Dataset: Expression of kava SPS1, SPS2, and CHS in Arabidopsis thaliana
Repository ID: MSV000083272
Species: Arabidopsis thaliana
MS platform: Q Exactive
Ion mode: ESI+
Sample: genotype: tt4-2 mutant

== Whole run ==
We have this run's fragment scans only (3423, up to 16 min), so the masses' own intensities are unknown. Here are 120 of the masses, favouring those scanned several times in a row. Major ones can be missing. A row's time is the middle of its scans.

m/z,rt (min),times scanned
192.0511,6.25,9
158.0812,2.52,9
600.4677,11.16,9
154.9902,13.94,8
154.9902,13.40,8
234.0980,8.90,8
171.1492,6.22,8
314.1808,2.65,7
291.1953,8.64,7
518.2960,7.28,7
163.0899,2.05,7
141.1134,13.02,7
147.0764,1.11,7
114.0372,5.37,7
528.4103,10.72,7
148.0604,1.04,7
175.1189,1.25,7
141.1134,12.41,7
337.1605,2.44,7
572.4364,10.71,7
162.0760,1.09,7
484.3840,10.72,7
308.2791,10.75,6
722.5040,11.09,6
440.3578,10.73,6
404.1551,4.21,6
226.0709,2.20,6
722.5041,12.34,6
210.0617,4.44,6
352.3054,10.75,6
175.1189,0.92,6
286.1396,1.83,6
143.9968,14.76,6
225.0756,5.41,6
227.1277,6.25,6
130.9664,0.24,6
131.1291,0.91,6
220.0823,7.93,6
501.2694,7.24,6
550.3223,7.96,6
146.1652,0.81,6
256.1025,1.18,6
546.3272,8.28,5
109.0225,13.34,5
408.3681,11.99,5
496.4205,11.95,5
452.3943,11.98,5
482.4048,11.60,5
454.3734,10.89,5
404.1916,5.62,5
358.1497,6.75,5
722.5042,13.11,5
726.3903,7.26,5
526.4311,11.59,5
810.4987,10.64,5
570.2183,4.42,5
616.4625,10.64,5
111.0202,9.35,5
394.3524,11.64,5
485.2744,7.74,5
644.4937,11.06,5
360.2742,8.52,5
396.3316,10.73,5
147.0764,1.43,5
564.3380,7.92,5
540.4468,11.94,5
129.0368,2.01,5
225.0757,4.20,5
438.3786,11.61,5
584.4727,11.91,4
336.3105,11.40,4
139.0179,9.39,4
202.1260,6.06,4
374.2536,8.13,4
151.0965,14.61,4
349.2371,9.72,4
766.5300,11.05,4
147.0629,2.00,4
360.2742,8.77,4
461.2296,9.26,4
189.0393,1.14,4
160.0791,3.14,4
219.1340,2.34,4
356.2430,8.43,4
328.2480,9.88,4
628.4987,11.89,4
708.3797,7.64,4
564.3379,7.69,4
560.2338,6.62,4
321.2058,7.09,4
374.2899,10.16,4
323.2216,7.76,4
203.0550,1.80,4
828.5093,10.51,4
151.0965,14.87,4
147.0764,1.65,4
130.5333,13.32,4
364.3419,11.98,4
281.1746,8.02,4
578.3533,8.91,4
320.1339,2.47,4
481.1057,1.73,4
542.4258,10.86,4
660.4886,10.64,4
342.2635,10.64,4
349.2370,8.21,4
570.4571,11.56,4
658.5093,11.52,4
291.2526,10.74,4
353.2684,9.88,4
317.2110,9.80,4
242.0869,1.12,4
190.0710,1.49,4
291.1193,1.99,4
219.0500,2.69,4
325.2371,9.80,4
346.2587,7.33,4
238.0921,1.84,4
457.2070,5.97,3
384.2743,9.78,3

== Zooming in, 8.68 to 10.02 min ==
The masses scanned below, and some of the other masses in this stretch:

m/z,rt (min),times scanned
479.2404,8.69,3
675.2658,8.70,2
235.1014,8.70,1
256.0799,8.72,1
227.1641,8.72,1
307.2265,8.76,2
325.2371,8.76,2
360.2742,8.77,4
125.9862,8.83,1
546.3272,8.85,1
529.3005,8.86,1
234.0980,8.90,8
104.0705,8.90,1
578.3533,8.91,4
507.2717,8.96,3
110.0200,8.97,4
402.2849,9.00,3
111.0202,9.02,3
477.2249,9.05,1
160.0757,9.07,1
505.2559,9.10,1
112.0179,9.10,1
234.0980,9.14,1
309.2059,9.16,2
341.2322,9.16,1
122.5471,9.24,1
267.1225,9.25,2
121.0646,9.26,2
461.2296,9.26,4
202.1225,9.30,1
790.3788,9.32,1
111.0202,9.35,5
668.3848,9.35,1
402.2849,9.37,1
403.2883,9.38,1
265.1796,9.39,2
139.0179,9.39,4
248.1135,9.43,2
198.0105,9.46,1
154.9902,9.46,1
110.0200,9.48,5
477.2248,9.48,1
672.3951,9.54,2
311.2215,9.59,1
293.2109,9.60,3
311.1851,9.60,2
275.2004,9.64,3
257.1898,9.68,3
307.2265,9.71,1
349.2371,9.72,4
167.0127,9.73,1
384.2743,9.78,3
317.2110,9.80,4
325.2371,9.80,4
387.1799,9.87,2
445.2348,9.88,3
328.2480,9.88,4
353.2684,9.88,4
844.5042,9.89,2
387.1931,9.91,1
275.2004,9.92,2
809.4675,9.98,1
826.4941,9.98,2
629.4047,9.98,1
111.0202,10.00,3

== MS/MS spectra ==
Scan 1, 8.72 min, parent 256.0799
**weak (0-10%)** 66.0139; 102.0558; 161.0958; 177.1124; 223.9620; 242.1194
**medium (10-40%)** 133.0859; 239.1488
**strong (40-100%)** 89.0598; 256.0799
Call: Ion formula C10H19NNaOS2+; adduct and structure open. This ion alone may not settle the call.

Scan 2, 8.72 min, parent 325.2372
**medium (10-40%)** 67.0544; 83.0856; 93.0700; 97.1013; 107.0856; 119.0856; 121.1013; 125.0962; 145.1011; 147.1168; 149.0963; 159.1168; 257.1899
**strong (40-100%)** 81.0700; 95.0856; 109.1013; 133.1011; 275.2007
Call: Small ions: 149.0963 C10H13O+, 147.1168 C11H15+, 133.1011 C10H13+, 125.0962 C8H13O+, 121.1013 C9H13+, 119.0856 C9H11+, 109.1013 C8H13+, 107.0856 C8H11+, 97.1013 C7H13+, 95.0856 C7H11+, 93.0700 C7H9+, 83.0856 C6H11+, 81.0700 C6H9+, 67.0544 C5H7+.

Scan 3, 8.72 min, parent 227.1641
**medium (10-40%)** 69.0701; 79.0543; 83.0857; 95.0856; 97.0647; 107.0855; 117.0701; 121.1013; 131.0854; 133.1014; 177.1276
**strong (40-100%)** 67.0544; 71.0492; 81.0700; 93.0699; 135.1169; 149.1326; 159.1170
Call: C13H23O3+; most likely C13H22O3 as [M+H]+. No structure assigned. (p = 0.78). Likely class: Fatty Acyls.
Assigned peaks:
  67.0544 C5H7+
  69.0701 C5H9+
  71.0492 C4H7O+
  79.0543 C6H7+
  81.0700 C6H9+
  83.0857 C6H11+
  93.0699 C7H9+
  95.0856 C7H11+
  97.0647 C6H9O+
  107.0855 C8H11+
  117.0701 C9H9+
  121.1013 C9H13+
  131.0854 C10H11+
  133.1014 C10H13+
  135.1169 C10H15+ loss of C3H8O3
  149.1326 C11H17+ loss of C2H6O3
  159.1170 C12H15+
  177.1276 C12H17O+

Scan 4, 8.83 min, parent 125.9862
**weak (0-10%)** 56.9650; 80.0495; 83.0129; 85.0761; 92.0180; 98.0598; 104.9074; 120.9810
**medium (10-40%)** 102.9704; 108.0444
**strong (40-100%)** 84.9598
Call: Probably not a sample metabolite as such: calcium adduct ion, CaC3H4NO2+. (p = 0.65)

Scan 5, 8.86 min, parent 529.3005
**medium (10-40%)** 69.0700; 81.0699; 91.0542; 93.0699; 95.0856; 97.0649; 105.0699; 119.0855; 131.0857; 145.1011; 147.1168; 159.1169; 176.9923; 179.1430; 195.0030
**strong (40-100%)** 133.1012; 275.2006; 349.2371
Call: Ion formula probably C27H45O10+. (p = 0.59).
Assigned peaks:
  69.0700 C5H9+
  81.0699 C6H9+
  91.0542 C7H7+
  93.0699 C7H9+
  95.0856 C7H11+
  97.0649 C6H9O+
  105.0699 C8H9+
  119.0855 C9H11+
  131.0857 C10H11+
  133.1012 C10H13+
  145.1011 C11H13+
  147.1168 C11H15+
  159.1169 C12H15+
  179.1430 C12H19O+
  275.2006 C18H27O2+
  349.2371 C21H33O4+

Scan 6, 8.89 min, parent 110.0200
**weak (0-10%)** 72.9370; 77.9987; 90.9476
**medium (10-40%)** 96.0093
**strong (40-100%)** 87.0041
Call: Likely inorganic or metal-containing ion. (p = 0.92)

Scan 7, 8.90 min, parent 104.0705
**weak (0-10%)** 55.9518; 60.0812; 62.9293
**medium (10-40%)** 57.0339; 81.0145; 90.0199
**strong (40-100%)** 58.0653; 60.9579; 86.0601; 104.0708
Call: Likely 3-aminoisobutanoic acid, CC(CN)C(=O)O (C4H9NO2, [M+H]+). (p = 0.75).
Ranked candidates for C4H9NO2 [M+H]+:
  3-aminoisobutanoic acid, CC(CN)C(=O)O 75%
  not listed 25%
Assigned peaks:
  57.0339 C3H5O+ loss of CH5NO
  58.0653 C3H8N+ loss of CH2O2
  60.0812 C3H10N+ loss of CO2
  86.0601 C4H8NO+ loss of H2O
  104.0708 C4H10NO2+ (precursor)

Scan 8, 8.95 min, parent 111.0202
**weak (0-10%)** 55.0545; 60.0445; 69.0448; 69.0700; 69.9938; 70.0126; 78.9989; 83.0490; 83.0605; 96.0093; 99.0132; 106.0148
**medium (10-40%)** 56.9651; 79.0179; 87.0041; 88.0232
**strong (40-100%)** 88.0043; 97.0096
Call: Unknown.

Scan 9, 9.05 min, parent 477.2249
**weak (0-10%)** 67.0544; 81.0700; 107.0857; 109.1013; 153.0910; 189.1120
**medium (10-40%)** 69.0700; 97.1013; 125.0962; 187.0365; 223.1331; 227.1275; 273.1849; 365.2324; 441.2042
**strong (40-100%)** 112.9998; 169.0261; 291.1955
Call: Ion formula probably C25H29N6O4+. The call may need more than this one scan.

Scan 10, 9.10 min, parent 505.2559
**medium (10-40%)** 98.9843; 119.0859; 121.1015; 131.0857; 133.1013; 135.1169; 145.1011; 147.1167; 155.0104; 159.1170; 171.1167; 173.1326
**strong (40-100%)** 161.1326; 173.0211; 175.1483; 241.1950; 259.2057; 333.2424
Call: Likely the lipid LPG 18:4 (C24H41O9P, [M+H]+). (p = 0.83).
Assigned peaks:
  98.9843 H4O4P+
  119.0859 C9H11+
  121.1015 C9H13+
  131.0857 C10H11+
  133.1013 C10H13+
  135.1169 C10H15+
  145.1011 C11H13+
  147.1167 C11H15+
  155.0104 C3H8O5P+
  159.1170 C12H15+
  161.1326 C12H17+
  171.1167 C13H15+
  173.0211 C3H10O6P+
  173.1326 C13H17+
  175.1483 C13H19+
  241.1950 C18H25+
  259.2057 C18H27O+
  333.2424 C21H33O3+

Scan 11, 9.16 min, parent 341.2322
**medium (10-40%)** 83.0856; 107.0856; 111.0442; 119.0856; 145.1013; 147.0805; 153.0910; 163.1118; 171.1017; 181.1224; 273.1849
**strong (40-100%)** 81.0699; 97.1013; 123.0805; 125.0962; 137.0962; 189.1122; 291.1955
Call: A weak lead: FA 18:3;O3 methyl ester, C19H32O5, [M+H]+. (p = 0.57).
Assigned peaks:
  81.0699 C6H9+
  83.0856 C6H11+
  97.1013 C7H13+
  107.0856 C8H11+
  111.0442 C6H7O2+
  119.0856 C9H11+
  123.0805 C8H11O+
  125.0962 C8H13O+
  137.0962 C9H13O+
  145.1013 C11H13+
  147.0805 C10H11O+
  153.0910 C9H13O2+
  163.1118 C11H15O+
  171.1017 C9H15O3+
  181.1224 C11H17O2+
  189.1122 C9H17O4+
  273.1849 C18H25O2+
  291.1955 C18H27O3+

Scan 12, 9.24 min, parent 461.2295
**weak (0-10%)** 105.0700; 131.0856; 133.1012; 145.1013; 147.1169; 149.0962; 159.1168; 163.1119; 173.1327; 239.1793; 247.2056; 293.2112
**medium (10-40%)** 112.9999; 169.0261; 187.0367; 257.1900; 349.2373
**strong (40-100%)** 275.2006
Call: Candidate ion formulas, none certain: C22H38O8P+ 0.87; C27H34NaO5+ 0.11. If right, neutral C22H37O8P, [M+H]+. Assuming C22H38O8P+: fragments: 349.2373 C21H33O4+, 293.2112 C18H29O3+, 275.2006 C18H27O2+, 257.1900 C18H25O+, 247.2056 C17H27O+, 239.1793 C18H23+, 187.0367 C4H12O6P+, 173.1327 C13H17+, 169.0261 C4H10O5P+, 159.1168 C12H15+, 149.0962 C10H13O+, 147.1169 C11H15+, 145.1013 C11H13+, 133.1012 C10H13+, 131.0856 C10H11+, 112.9999 CH6O4P+.

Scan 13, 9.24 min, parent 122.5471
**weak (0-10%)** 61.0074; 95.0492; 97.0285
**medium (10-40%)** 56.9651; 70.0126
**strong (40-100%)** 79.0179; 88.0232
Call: Unknown.

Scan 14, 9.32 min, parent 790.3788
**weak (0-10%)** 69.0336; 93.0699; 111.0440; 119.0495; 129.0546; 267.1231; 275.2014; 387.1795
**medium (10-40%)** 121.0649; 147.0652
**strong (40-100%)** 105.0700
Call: C44H56NO12+; most likely C22H26O6 as [2M+NH4]+. No structure assigned. This ion alone may not settle the call. (p = 0.90).
Assigned peaks:
  69.0336 C4H5O+
  105.0700 C8H9+
  121.0649 C8H9O+
  129.0546 C6H9O3+
  147.0652 C6H11O4+
  267.1231 C14H19O5+

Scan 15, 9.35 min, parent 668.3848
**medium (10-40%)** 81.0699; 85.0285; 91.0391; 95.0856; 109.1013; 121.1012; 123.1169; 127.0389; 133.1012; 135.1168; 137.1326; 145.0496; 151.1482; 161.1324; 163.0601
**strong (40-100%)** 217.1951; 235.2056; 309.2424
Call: Ion formula probably C31H58NO14+.
Assigned peaks:
  81.0699 C6H9+
  85.0285 C4H5O2+
  91.0391 C3H7O3+
  95.0856 C7H11+
  109.1013 C8H13+
  121.1012 C9H13+
  123.1169 C9H15+
  127.0389 C6H7O3+
  133.1012 C10H13+
  135.1168 C10H15+
  137.1326 C10H17+
  145.0496 C6H9O4+
  151.1482 C11H19+
  161.1324 C12H17+
  163.0601 C6H11O5+
  217.1951 C16H25+
  235.2056 C16H27O+
  309.2424 C19H33O3+

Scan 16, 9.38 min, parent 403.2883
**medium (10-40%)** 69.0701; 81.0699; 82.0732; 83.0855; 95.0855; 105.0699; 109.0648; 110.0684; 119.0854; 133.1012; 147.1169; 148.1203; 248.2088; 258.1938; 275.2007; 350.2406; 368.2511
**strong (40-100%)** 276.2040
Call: Ion formula C21H40NO6+; adduct and structure open. What was isolated is the M+1 isotope of that ion.

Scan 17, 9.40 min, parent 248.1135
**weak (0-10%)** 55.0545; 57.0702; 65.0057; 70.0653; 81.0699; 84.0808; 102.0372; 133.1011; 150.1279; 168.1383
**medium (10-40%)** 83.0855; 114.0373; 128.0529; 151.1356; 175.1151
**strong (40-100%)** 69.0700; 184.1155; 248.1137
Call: Likely 1-isothiocyanato-9-(methylsulfinyl)nonane, C[S+]([O-])CCCCCCCCCN=C=S (C11H21NOS2, [M+H]+). (p = 0.74). Likely class: Sulfoxides.
Ranked candidates for C11H21NOS2 [M+H]+:
  1-isothiocyanato-9-(methylsulfinyl)nonane, C[S+]([O-])CCCCCCCCCN=C=S 74%
  not listed 26%
Assigned peaks:
  65.0057 CH5OS+
  69.0700 C5H9+
  81.0699 C6H9+
  83.0855 C6H11+
  102.0372 C4H8NS+ (piece *CCCN=C=S)
  114.0373 C5H8NS+ (piece *CCCCN=C=S)
  128.0529 C6H10NS+ (piece *CCCCCN=C=S)
  150.1279 C10H16N+
  168.1383 C10H18NO+ loss of CH4S2
  175.1151 C9H19OS+ (piece *CCCCCCCC[S+](C)[O-])
  184.1155 C10H18NS+ (piece *CCCCCCCCCN=C=S)
  248.1137 C11H22NOS2+ (precursor)

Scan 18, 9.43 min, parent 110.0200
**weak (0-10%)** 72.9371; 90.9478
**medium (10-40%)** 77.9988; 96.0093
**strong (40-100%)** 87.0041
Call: Likely inorganic or metal-containing ion. (p = 0.92)

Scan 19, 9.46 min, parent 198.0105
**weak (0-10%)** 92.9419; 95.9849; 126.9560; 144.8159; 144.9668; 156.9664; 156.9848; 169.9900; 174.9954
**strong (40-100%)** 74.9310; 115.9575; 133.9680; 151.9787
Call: Likely inorganic or metal-containing ion. (p = 0.80)

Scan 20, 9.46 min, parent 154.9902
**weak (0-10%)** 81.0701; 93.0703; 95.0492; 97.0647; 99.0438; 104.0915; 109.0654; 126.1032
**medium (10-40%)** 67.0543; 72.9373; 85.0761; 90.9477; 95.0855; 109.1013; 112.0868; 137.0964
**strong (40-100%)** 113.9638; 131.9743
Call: Probably not a sample metabolite as such: iron adduct ion, FeC4H7N2O+. (p = 0.92)

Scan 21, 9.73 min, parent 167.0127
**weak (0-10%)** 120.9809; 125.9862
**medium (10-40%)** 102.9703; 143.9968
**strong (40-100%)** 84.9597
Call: Likely inorganic or metal-containing ion. (p = 0.80)

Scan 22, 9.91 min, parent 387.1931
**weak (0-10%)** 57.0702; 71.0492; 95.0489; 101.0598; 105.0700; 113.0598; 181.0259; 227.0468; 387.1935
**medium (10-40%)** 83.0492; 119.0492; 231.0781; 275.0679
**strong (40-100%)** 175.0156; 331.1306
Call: Precursor loses C4H8 to 331.1306. Candidate ion formulas, none certain: C19H32O6P+ 0.62; C24H28NaO3+ 0.11. Assuming C19H32O6P+: assigned ions: 331.1306 C15H24O6P+, 275.0679 C11H16O6P+, 231.0781 C10H16O4P+, 175.0156 C6H8O4P+, 119.0492 C8H7O+, 105.0700 C8H9+, 101.0598 C5H9O2+, 83.0492 C5H7O+, 71.0492 C4H7O+.

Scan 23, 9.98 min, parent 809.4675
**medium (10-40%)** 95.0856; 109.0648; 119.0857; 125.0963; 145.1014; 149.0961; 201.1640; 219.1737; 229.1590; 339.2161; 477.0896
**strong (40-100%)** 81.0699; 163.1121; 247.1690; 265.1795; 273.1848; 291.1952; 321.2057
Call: C43H69O14+; most likely C43H68O14 as [M+H]+. No structure assigned. (p = 0.83).
Assigned peaks:
  81.0699 C6H9+
  95.0856 C7H11+
  109.0648 C7H9O+
  119.0857 C9H11+
  125.0963 C8H13O+
  145.1014 C11H13+
  149.0961 C10H13O+
  163.1121 C11H15O+
  201.1640 C15H21+
  219.1737 C15H23O+
  229.1590 C16H21O+
  247.1690 C16H23O2+
  265.1795 C16H25O3+
  273.1848 C18H25O2+
  291.1952 C18H27O3+
  321.2057 C19H29O4+
  339.2161 C19H31O5+

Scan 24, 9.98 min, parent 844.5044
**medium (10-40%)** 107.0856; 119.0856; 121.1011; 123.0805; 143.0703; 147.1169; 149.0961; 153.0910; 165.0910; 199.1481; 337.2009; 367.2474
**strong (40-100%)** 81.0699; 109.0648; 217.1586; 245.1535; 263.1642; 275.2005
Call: Ion formula probably C43H74NO15+. (p = 0.76).
Assigned peaks:
  81.0699 C6H9+
  107.0856 C8H11+
  109.0648 C7H9O+
  119.0856 C9H11+
  121.1011 C9H13+
  123.0805 C8H11O+
  143.0703 C7H11O3+
  147.1169 C11H15+
  149.0961 C10H13O+
  153.0910 C9H13O2+
  165.0910 C10H13O2+
  199.1481 C15H19+
  217.1586 C15H21O+
  245.1535 C16H21O2+
  263.1642 C16H23O3+
  275.2005 C18H27O2+
  337.2009 C19H29O5+
  367.2474 C21H35O5+

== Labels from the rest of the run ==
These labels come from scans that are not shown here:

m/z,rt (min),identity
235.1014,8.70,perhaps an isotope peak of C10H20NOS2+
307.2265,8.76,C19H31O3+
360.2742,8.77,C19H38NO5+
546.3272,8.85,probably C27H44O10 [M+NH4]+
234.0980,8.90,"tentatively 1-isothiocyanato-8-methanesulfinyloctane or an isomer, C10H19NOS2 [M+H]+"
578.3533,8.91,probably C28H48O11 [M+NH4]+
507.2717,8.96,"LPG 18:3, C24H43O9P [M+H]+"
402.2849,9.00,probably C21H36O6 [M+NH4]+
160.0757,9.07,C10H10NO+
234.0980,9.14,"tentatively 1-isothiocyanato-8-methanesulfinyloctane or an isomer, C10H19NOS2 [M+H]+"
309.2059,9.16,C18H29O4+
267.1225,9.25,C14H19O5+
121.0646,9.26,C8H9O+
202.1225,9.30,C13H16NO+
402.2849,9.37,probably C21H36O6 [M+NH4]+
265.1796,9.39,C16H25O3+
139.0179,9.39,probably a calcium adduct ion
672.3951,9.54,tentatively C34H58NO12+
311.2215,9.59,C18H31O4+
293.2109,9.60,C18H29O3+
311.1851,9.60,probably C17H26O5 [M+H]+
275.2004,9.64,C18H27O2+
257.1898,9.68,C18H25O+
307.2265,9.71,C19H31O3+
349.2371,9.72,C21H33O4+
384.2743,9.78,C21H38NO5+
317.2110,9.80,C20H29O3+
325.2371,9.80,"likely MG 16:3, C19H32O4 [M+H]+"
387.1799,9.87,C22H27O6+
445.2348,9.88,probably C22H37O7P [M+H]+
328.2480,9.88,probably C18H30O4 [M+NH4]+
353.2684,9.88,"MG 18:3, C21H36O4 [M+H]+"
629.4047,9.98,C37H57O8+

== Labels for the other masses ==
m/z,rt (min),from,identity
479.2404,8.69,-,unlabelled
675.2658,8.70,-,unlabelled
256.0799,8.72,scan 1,probably C10H19NNaOS2+
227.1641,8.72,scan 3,probably C13H22O3 [M+H]+
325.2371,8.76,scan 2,unlabelled
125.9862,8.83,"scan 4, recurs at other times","probably a calcium adduct ion (perhaps background, or a peak's tail)"
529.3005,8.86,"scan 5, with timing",probably [M+H]+ of the molecule that gives 546.3272 (C27H44O10)
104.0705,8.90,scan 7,"likely 3-aminoisobutanoic acid, C4H9NO2 [M+H]+"
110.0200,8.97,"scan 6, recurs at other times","probably an inorganic or metal-containing ion (perhaps background, or a peak's tail)"
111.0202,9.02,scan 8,unlabelled
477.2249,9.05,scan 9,tentatively C25H29N6O4+
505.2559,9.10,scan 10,"likely LPG 18:4, C24H41O9P [M+H]+"
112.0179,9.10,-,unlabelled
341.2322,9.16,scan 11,"tentatively FA 18:3;O3 methyl ester, C19H32O5 [M+H]+"
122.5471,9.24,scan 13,unlabelled
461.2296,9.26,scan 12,unlabelled
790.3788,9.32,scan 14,probably C22H26O6 [2M+NH4]+
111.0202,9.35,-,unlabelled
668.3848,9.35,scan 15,tentatively C31H58NO14+
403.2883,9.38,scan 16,perhaps an isotope peak of C21H40NO6+
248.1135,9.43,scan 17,"likely 1-isothiocyanato-9-(methylsulfinyl)nonane, C11H21NOS2 [M+H]+"
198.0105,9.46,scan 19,probably an inorganic or metal-containing ion
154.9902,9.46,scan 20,probably an iron adduct ion
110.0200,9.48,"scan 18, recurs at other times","probably an inorganic or metal-containing ion (perhaps background, or a peak's tail)"
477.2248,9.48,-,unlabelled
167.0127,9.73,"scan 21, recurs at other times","probably an inorganic or metal-containing ion (perhaps background, or a peak's tail)"
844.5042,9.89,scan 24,tentatively C43H74NO15+
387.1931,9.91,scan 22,unlabelled
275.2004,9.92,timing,probably [M+H-2H2O]+ of the molecule that gives 328.2480 (C18H30O4)
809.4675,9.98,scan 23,probably C43H68O14 [M+H]+
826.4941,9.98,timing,probably [M+NH4]+ of the molecule that gives 809.4675 (C43H68O14)
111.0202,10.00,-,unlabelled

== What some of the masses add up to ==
- At 8.85 min, 2 masses probably come from one molecule, C27H44O10: 546.3272 [M+NH4]+ and 529.3005 [M+H]+.
- At 9.88 min, 2 masses probably come from one molecule, C18H30O4: 328.2480 [M+NH4]+ and 275.2004 [M+H-2H2O]+.
- At 9.98 min, 2 masses probably come from one molecule, C43H68O14: 809.4675 [M+H]+ and 826.4941 [M+NH4]+.